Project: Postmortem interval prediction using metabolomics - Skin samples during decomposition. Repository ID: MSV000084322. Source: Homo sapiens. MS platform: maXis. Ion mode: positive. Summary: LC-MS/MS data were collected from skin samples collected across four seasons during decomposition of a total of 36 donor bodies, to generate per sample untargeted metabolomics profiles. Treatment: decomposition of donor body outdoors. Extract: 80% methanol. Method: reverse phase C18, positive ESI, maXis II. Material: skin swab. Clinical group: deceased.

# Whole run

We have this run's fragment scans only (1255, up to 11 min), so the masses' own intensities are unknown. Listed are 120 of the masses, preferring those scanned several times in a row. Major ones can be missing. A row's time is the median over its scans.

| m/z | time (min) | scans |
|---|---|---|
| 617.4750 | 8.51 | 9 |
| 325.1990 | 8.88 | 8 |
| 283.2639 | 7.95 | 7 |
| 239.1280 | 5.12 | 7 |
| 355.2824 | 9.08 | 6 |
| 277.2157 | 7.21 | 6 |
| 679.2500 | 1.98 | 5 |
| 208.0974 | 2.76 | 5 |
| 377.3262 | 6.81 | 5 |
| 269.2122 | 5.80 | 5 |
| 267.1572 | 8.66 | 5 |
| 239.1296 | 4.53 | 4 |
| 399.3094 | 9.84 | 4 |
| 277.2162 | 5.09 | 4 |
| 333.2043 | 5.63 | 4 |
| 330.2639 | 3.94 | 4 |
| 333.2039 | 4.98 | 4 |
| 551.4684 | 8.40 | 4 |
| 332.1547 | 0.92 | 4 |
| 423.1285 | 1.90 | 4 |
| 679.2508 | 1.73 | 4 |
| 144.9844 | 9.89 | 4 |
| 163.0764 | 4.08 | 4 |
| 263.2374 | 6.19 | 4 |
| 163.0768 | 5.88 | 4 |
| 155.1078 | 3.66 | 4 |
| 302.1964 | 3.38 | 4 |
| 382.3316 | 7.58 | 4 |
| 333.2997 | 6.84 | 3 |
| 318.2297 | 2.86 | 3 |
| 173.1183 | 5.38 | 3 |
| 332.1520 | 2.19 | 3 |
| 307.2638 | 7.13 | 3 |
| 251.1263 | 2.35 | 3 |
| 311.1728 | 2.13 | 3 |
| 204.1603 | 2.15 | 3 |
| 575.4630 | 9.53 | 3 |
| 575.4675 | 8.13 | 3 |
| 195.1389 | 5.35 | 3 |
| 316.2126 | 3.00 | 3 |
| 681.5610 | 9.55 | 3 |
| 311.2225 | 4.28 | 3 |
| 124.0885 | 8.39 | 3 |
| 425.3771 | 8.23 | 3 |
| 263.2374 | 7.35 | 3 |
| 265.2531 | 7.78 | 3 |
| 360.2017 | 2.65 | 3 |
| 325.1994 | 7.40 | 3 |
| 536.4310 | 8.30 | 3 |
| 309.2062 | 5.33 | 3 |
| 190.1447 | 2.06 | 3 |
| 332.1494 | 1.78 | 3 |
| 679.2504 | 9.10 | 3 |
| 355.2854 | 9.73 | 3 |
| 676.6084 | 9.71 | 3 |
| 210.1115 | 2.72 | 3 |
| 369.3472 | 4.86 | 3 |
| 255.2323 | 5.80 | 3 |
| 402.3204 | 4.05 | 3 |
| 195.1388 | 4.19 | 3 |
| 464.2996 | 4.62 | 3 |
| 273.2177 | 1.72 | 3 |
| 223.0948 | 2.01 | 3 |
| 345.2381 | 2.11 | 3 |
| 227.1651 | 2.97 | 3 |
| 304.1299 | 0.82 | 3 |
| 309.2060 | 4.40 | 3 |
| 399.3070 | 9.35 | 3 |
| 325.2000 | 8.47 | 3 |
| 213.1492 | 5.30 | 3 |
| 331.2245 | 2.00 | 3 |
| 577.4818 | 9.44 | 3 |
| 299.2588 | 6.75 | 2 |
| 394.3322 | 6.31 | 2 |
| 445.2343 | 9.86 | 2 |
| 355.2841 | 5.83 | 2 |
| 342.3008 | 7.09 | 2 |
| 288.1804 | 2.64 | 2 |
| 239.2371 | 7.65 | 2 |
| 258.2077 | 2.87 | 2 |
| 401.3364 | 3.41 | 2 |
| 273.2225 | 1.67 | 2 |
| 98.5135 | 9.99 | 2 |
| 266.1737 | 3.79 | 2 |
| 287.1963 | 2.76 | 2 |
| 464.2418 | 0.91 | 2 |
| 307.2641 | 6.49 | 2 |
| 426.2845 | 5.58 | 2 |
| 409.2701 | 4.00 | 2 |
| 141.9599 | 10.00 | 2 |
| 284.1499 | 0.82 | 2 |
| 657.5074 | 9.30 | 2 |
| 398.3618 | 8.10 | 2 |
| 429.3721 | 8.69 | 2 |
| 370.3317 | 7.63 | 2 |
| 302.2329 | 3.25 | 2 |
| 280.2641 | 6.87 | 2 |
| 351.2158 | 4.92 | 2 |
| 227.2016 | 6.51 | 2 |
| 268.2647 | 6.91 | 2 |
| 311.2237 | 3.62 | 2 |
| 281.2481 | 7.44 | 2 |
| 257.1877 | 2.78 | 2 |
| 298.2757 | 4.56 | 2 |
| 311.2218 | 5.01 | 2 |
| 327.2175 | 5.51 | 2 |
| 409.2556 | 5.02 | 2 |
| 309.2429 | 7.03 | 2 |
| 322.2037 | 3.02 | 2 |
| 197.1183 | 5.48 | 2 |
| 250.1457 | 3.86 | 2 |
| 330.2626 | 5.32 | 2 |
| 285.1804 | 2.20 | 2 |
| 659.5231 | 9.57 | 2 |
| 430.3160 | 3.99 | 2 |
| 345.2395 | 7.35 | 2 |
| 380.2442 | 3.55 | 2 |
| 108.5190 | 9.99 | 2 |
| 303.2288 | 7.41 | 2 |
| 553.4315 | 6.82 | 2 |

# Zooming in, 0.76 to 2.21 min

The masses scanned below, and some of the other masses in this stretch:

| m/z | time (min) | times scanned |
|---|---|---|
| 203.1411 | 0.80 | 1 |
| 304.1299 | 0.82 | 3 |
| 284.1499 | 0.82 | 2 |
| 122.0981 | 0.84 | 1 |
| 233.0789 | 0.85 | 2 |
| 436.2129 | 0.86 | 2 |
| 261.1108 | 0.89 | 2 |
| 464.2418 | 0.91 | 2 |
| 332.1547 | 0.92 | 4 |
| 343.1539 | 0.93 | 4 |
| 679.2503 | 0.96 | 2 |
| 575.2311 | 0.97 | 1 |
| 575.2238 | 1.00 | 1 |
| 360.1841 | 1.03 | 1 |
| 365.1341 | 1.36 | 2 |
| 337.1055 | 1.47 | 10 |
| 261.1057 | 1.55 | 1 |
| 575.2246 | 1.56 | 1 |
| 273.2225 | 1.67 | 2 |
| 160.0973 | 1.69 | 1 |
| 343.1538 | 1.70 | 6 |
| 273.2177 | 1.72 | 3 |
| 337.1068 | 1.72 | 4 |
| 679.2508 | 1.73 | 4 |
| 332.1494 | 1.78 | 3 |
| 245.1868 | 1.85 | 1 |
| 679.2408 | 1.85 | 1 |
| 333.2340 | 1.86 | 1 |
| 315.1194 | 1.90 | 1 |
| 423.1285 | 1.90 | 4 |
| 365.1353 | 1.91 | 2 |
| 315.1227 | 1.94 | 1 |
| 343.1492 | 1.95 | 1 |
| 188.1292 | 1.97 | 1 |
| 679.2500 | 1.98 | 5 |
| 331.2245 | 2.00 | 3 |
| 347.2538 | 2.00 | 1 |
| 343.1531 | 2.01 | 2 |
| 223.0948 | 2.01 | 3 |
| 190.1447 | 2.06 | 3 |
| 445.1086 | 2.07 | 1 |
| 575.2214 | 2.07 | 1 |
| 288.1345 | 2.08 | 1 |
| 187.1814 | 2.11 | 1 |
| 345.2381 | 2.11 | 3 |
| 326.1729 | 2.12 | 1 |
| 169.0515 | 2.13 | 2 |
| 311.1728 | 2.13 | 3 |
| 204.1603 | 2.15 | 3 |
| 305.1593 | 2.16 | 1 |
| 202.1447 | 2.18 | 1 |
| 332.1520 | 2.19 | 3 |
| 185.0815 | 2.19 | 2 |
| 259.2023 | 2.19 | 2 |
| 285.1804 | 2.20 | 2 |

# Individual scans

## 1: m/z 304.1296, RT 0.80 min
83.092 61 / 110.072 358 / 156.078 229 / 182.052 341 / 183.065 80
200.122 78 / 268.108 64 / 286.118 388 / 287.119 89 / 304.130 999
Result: Likely formula C15H17N3O4 ([M+H]+, ion C15H18N3O4+). Class: Carboxylic acids and derivatives.
Peaks: 304.130 C15H18N3O4+ precursor; 286.118 C15H16N3O3+; 268.108 C15H14N3O2+; 183.065 C9H11O4+; 156.078 C6H10N3O2+; 110.072 C5H8N3+
Ranked candidates for C15H17N3O4 [M+H]+: O=C(CC(O)c1ccccc1)NC(Cc1cnc[nH]1)C(=O)O (in silico) 17%; not listed 83%

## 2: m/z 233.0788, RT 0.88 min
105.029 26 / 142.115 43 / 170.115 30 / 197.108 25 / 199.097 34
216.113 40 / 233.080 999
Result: Tentative composition C11H14NaO4+. This ion alone may not settle the call.

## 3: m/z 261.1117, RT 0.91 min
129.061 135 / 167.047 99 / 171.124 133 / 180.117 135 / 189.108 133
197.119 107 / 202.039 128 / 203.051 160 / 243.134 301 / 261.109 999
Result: Tentative composition C15H17O4+. A better scan would help confirm this.

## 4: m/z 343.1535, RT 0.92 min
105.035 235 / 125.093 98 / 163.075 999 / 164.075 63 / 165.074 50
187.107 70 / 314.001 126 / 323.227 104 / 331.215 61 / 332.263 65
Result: [M+H]+ of C20H22O5; best candidate, uncertain: Di(propylene glycol) dibenzoate, CC(COCC(C)OC(=O)c1ccccc1)OC(=O)c1ccccc1. A better scan would help confirm this.
Peaks: 163.075 C10H11O2+; 105.035 C7H5O+
Ranked candidates for C20H22O5 [M+H]+: Di(propylene glycol) dibenzoate, CC(COCC(C)OC(=O)c1ccccc1)OC(=O)c1ccccc1 56%; 2-(2-benzoyloxypropoxy)propyl benzoate, CC(COC(=O)c1ccccc1)OCC(C)OC(=O)c1ccccc1 8%; 3-(3-benzoyloxypropoxy)propyl benzoate, O=C(OCCCOCCCOC(=O)c1ccccc1)c1ccccc1 5%; not listed 31%

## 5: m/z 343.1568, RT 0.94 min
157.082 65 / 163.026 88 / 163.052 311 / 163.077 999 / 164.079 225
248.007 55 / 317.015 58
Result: [M+H]+ of C20H22O5; best candidate, uncertain: Di(propylene glycol) dibenzoate, CC(COCC(C)OC(=O)c1ccccc1)OC(=O)c1ccccc1. A better scan would help confirm this.
Peaks: 163.077 C10H11O2+
Ranked candidates for C20H22O5 [M+H]+: Di(propylene glycol) dibenzoate, CC(COCC(C)OC(=O)c1ccccc1)OC(=O)c1ccccc1 55%; 2-(2-benzoyloxypropoxy)propyl benzoate, CC(COC(=O)c1ccccc1)OCC(C)OC(=O)c1ccccc1 7%; 3-(3-benzoyloxypropoxy)propyl benzoate, O=C(OCCCOCCCOC(=O)c1ccccc1)c1ccccc1 4%; not listed 34%

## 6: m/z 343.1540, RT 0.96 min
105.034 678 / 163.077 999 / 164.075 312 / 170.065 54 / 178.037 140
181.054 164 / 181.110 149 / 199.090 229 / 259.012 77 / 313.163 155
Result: Likely Di(propylene glycol) dibenzoate, CC(COCC(C)OC(=O)c1ccccc1)OC(=O)c1ccccc1 or a close isomer (C20H22O5, [M+H]+). Class: Benzene and substituted derivatives.
Peaks: 163.077 C10H11O2+; 105.034 C7H5O+
Ranked candidates for C20H22O5 [M+H]+: Di(propylene glycol) dibenzoate, CC(COCC(C)OC(=O)c1ccccc1)OC(=O)c1ccccc1 49%; 2-(2-benzoyloxypropoxy)propyl benzoate, CC(COC(=O)c1ccccc1)OCC(C)OC(=O)c1ccccc1 11%; 3-(3-benzoyloxypropoxy)propyl benzoate, O=C(OCCCOCCCOC(=O)c1ccccc1)c1ccccc1 7%; 2-(1-benzoyloxypropan-2-yloxy)propyl benzoate, CC(COC(=O)c1ccccc1)OC(C)COC(=O)c1ccccc1 6%; not listed 27%

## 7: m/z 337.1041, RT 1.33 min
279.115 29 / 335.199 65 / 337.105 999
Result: Tentative composition C18H18NaO5+. This ion alone may not settle the call.

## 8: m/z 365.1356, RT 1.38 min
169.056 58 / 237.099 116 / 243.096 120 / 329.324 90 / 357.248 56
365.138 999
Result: Tentative composition C20H22NaO5+. A better scan would help confirm this.

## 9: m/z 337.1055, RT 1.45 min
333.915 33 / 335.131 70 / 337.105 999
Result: Tentative composition C18H18NaO5+. This ion alone may not settle the call.

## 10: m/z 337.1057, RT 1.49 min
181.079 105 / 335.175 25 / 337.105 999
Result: Composition C18H18NaO5+; not identified further. This ion alone may not settle the call.

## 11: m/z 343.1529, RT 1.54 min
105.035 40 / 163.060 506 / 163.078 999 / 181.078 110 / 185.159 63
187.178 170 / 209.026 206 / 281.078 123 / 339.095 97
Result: Tentative composition C20H23O5+. Some main peaks are unassigned, so the spectrum may be mixed.

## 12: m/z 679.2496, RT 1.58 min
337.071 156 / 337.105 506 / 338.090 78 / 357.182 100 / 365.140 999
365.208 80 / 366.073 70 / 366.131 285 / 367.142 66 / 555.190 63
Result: Tentative composition C35H35N8O5S+. A better scan would help confirm this.
Ranked candidates for C35H34N8O5S [M+H]+: [C-]#[N+]C(=Cc1cc2c(s1)-c1ccc(N(C)CCOC(=O)NCc3ccc(COc4nc(N)nc5nc[nH]c45)cc3)cc1C2(C)C)C(=O)OC 19%; COC(=O)C(C#N)=Cc1cc2c(s1)-c1ccc(N(C)CCOC(=O)NCc3ccc(COc4nc(N)nc5nc[nH]c45)cc3)cc1C2(C)C 9%; not listed 72%

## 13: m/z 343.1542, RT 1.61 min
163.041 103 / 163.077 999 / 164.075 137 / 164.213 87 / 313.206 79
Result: Likely Di(propylene glycol) dibenzoate, CC(COCC(C)OC(=O)c1ccccc1)OC(=O)c1ccccc1 (C20H22O5, [M+H]+).
Peaks: 163.077 C10H11O2+; 163.041 C9H7O3+
Ranked candidates for C20H22O5 [M+H]+: Di(propylene glycol) dibenzoate, CC(COCC(C)OC(=O)c1ccccc1)OC(=O)c1ccccc1 80%; not listed 20%

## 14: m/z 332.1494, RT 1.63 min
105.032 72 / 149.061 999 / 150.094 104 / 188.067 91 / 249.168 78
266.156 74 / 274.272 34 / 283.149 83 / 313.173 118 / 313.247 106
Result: Composition C18H22NO5+; not identified further. A better scan would help confirm this.
Peaks: 149.061 C9H9O2+; 105.032 C7H5O+

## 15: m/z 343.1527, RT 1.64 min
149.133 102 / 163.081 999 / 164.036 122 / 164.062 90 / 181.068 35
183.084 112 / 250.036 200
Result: Composition C20H23O5+; not identified further. A better scan would help confirm this. Some main peaks are unassigned, so the spectrum may be mixed.

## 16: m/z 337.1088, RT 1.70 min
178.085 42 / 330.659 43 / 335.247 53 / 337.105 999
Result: Tentative composition C20H17O5+. A better scan would help confirm this.

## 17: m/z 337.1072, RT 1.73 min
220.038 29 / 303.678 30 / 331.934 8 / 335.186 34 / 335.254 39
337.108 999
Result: Tentative composition C20H17O5+. A better scan would help confirm this.

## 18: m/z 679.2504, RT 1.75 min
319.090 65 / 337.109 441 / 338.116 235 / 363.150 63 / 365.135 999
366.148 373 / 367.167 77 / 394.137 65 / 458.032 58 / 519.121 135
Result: Tentative composition C35H35N8O5S+. A better scan would help confirm this.
Ranked candidates for C35H34N8O5S [M+H]+: [C-]#[N+]C(=Cc1cc2c(s1)-c1ccc(N(C)CCOC(=O)NCc3ccc(COc4nc(N)nc5nc[nH]c45)cc3)cc1C2(C)C)C(=O)OC 19%; COC(=O)C(C#N)=Cc1cc2c(s1)-c1ccc(N(C)CCOC(=O)NCc3ccc(COc4nc(N)nc5nc[nH]c45)cc3)cc1C2(C)C 6%; not listed 75%

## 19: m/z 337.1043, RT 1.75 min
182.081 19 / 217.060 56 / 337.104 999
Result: Tentative composition C20H17O5+. A better scan would help confirm this.

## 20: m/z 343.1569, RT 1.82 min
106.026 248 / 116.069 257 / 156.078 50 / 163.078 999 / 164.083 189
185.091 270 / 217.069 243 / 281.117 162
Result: Composition C20H23O5+; not identified further. A better scan would help confirm this. Some main peaks are unassigned, so the spectrum may be mixed.

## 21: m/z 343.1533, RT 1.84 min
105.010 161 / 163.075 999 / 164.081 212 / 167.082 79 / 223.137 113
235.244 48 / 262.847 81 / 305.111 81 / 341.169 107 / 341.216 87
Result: Likely Di(propylene glycol) dibenzoate, CC(COCC(C)OC(=O)c1ccccc1)OC(=O)c1ccccc1 (C20H22O5, [M+H]+).
Peaks: 163.075 C10H11O2+
Ranked candidates for C20H22O5 [M+H]+: Di(propylene glycol) dibenzoate, CC(COCC(C)OC(=O)c1ccccc1)OC(=O)c1ccccc1 80%; not listed 20%

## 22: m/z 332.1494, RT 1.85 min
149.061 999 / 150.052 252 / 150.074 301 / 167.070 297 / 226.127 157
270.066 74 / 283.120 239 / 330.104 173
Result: Tentative composition C18H22NO5+.
Peaks: 167.070 C9H11O3+; 149.061 C9H9O2+

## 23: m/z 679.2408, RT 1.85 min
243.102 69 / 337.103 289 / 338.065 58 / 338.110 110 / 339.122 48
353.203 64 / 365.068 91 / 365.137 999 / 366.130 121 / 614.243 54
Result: Tentative composition C35H35N8O5S+. A better scan would help confirm this.
Ranked candidates for C35H34N8O5S [M+H]+: [C-]#[N+]C(=Cc1cc2c(s1)-c1ccc(N(C)CCOC(=O)NCc3ccc(COc4nc(N)nc5nc[nH]c45)cc3)cc1C2(C)C)C(=O)OC 19%; COC(=O)C(C#N)=Cc1cc2c(s1)-c1ccc(N(C)CCOC(=O)NCc3ccc(COc4nc(N)nc5nc[nH]c45)cc3)cc1C2(C)C 6%; not listed 75%

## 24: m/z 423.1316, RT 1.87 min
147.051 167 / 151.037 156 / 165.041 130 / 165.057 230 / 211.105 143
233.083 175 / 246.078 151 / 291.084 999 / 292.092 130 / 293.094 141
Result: Likely formula C20H22O10 ([M+H]+, ion C20H23O10+). A better scan would help confirm this.
Peaks: 291.084 C15H15O6+; 233.083 C13H13O4+; 165.041 C5H9O6+
Ranked candidates for C20H22O10 [M+H]+: OCC1OC(Oc2cc(O)c3c(c2)OC(c2ccc(O)c(O)c2)C(O)C3)C(O)C1O 11%; Oc1ccc(C2Oc3cc(OC4OCC(O)C(O)C4O)cc(O)c3CC2O)cc1O 9%; Oc1cc(O)c2c(c1)OC(c1ccc(O)c(O)c1)C(OC1OCC(O)C(O)C1O)C2 3%; not listed 77%

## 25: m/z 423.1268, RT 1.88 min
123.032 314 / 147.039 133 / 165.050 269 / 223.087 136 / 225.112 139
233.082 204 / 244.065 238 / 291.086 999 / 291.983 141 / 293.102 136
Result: Tentatively Oc1ccc(C2Oc3cc(OC4OCC(O)C(O)C4O)cc(O)c3CC2O)cc1O or a related isomer (C20H22O10, [M+H]+). A better scan would help confirm this.
Peaks: 293.102 C15H17O6+; 291.086 C15H15O6+; 233.082 C13H13O4+; 225.112 C12H17O4+
Ranked candidates for C20H22O10 [M+H]+: Oc1ccc(C2Oc3cc(OC4OCC(O)C(O)C4O)cc(O)c3CC2O)cc1O 17%; OCC1OC(Oc2cc(O)c3c(c2)OC(c2ccc(O)c(O)c2)C(O)C3)C(O)C1O 12%; Oc1cc(OC2OCC(O)C(O)C2O)c2c(c1)OC(c1ccc(O)c(O)c1)C(O)C2 3%; Oc1cc(O)c2c(c1)OC(c1ccc(O)c(O)c1)C(OC1OCC(O)C(O)C1O)C2 3%; not listed 65%

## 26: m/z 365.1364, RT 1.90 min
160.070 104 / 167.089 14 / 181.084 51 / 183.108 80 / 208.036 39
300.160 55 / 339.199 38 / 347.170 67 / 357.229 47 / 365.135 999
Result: Tentative composition C20H22NaO5+. This ion alone may not settle the call.

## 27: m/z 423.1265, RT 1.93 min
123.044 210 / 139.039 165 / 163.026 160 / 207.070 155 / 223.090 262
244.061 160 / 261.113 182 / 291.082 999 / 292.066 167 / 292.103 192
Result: Tentative composition C20H23O10+. Some main peaks are unassigned, so the spectrum may be mixed.

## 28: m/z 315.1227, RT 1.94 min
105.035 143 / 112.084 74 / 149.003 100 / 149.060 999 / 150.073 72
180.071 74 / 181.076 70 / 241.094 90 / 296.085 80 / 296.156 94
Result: Likely Diethylene glycol dibenzoate, O=C(OCCOCCOC(=O)c1ccccc1)c1ccccc1 (C18H18O5, [M+H]+).
Peaks: 149.060 C9H9O2+; 105.035 C7H5O+ benzoyl
Ranked candidates for C18H18O5 [M+H]+: Diethylene glycol dibenzoate, O=C(OCCOCCOC(=O)c1ccccc1)c1ccccc1 81%; not listed 19%

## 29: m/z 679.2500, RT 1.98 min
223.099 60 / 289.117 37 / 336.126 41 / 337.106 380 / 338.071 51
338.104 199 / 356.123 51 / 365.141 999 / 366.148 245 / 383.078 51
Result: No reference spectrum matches. Candidate ion formulas, none certain: C33H44O13P+ 0.10.

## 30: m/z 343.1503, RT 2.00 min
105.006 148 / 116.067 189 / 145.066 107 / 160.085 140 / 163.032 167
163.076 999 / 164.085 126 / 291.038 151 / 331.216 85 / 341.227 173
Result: [M+H]+ of C20H22O5; best candidate, uncertain: Di(propylene glycol) dibenzoate, CC(COCC(C)OC(=O)c1ccccc1)OC(=O)c1ccccc1. A better scan would help confirm this.
Peaks: 163.076 C10H11O2+; 145.066 C10H9O+
Ranked candidates for C20H22O5 [M+H]+: Di(propylene glycol) dibenzoate, CC(COCC(C)OC(=O)c1ccccc1)OC(=O)c1ccccc1 50%; 2-(2-benzoyloxypropoxy)propyl benzoate, CC(COC(=O)c1ccccc1)OCC(C)OC(=O)c1ccccc1 7%; 3-(3-benzoyloxypropoxy)propyl benzoate, O=C(OCCCOCCCOC(=O)c1ccccc1)c1ccccc1 5%; not listed 38%

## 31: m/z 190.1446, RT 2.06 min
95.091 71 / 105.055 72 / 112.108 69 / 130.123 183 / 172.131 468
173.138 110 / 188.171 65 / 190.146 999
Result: Composition C9H20NO3+; not identified further. A better scan would help confirm this.

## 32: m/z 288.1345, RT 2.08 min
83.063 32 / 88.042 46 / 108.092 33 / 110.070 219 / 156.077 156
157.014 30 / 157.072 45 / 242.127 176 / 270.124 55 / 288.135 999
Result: Composition C15H18N3O3+; not identified further.
Peaks: 288.135 C15H18N3O3+ precursor; 270.124 C15H16N3O2+; 242.127 C14H16N3O+; 156.077 C6H10N3O2+; 110.070 C5H8N3+

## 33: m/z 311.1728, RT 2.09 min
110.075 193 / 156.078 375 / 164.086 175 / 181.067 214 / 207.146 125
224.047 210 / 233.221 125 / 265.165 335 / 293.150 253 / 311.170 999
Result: Likely formula C14H22N4O4 ([M+H]+, ion C14H23N4O4+). A better scan would help confirm this.
Peaks: 311.170 C14H23N4O4+ precursor; 265.165 C13H21N4O2+; 207.146 C7H19N4O3+; 156.078 C6H10N3O2+

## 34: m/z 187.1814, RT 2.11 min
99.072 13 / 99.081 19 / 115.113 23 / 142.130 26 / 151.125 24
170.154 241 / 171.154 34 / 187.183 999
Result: Likely formula C10H22N2O ([M+H]+, ion C10H23N2O+).
Peaks: 187.183 C10H23N2O+ precursor; 170.154 C10H20NO+; 115.113 C7H15O+; 99.081 C6H11O+

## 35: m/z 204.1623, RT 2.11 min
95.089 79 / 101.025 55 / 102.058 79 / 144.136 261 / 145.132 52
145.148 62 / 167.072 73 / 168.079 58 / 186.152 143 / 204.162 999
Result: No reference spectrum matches. No formula scored well. Losses from the precursor: H2O to 186.152.

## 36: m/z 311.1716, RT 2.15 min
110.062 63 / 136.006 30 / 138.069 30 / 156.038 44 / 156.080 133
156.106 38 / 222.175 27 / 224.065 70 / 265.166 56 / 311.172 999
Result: Likely formula C14H22N4O4 ([M+H]+, ion C14H23N4O4+). A better scan would help confirm this.
Peaks: 311.172 C14H23N4O4+ precursor; 265.166 C13H21N4O2+; 224.065 C9H10N3O4+; 156.080 C11H10N+

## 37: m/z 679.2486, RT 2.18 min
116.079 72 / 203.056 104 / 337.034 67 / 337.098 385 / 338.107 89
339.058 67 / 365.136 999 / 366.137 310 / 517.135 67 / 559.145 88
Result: Tentative composition C35H35N8O5S+. A better scan would help confirm this.
Ranked candidates for C35H34N8O5S [M+H]+: [C-]#[N+]C(=Cc1cc2c(s1)-c1ccc(N(C)CCOC(=O)NCc3ccc(COc4nc(N)nc5nc[nH]c45)cc3)cc1C2(C)C)C(=O)OC 24%; COC(=O)C(C#N)=Cc1cc2c(s1)-c1ccc(N(C)CCOC(=O)NCc3ccc(COc4nc(N)nc5nc[nH]c45)cc3)cc1C2(C)C 7%; not listed 69%

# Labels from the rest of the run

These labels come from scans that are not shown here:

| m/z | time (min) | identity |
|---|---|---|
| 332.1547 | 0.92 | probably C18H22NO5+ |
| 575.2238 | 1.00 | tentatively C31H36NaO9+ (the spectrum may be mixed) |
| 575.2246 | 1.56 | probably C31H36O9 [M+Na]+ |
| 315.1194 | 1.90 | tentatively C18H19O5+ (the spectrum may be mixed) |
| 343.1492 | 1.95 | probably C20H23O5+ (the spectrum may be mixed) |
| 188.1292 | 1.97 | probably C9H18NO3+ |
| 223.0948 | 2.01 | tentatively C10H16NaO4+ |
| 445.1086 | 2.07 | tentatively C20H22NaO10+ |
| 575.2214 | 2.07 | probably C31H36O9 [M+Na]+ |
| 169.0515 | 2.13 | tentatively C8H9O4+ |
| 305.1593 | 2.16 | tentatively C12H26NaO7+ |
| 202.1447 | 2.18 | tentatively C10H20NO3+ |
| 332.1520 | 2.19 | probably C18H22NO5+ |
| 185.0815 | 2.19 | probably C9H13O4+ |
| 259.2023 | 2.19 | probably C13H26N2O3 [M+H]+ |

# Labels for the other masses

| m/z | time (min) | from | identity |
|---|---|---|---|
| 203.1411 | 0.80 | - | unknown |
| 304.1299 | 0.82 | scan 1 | probably C15H17N3O4 [M+H]+ |
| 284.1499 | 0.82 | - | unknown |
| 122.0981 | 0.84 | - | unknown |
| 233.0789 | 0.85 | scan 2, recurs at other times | tentatively C11H14NaO4+ (perhaps background, or a peak's tail) |
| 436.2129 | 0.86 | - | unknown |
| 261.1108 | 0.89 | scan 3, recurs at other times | tentatively C15H17O4+ (perhaps background, or a peak's tail) |
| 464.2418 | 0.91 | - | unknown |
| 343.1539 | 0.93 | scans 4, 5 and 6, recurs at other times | likely Di(propylene glycol) dibenzoate or an isomer, C20H22O5 [M+H]+, usually a lab contaminant (perhaps background, or a peak's tail) |
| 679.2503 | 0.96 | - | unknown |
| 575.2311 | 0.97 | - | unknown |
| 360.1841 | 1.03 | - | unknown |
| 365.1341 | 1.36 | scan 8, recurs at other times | tentatively C20H22NaO5+ (perhaps background, or a peak's tail) |
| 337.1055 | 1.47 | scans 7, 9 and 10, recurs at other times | tentatively C18H18NaO5+ (perhaps background, or a peak's tail) |
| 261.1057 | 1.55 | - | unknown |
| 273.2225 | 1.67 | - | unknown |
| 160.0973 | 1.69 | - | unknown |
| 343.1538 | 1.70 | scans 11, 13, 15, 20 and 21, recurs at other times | likely Di(propylene glycol) dibenzoate, C20H22O5 [M+H]+, usually a lab contaminant (perhaps background, or a peak's tail) |
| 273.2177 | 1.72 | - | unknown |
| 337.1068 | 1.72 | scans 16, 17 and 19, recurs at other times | tentatively C20H17O5+ (perhaps background, or a peak's tail) |
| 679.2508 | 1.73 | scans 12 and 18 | tentatively C35H35N8O5S+ |
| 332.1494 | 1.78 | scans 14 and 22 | probably C18H22NO5+ |
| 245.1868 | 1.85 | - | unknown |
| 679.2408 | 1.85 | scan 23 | tentatively C35H35N8O5S+ |
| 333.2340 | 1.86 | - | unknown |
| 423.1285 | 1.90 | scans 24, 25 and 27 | tentatively Oc1ccc(C2Oc3cc(OC4OCC(O)C(O)C4O)cc(O)c3CC2O)cc1O or an isomer, C20H22O10 [M+H]+ |
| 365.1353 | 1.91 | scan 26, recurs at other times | tentatively C20H22NaO5+ (perhaps background, or a peak's tail) |
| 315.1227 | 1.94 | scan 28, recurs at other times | likely Diethylene glycol dibenzoate, C18H18O5 [M+H]+, usually a lab contaminant (perhaps background, or a peak's tail) |
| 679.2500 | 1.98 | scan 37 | tentatively C35H35N8O5S+ |
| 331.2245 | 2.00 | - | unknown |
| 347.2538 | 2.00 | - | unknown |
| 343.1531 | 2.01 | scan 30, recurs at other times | tentatively Di(propylene glycol) dibenzoate, C20H22O5 [M+H]+, usually a lab contaminant (perhaps background, or a peak's tail) |
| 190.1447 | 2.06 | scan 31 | probably C9H20NO3+ |
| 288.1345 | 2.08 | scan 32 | C15H18N3O3+ |
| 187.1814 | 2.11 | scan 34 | probably C10H22N2O [M+H]+ |
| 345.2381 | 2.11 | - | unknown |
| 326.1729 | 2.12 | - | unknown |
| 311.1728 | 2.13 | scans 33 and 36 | probably C14H22N4O4 [M+H]+ |
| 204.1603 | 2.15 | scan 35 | unknown |
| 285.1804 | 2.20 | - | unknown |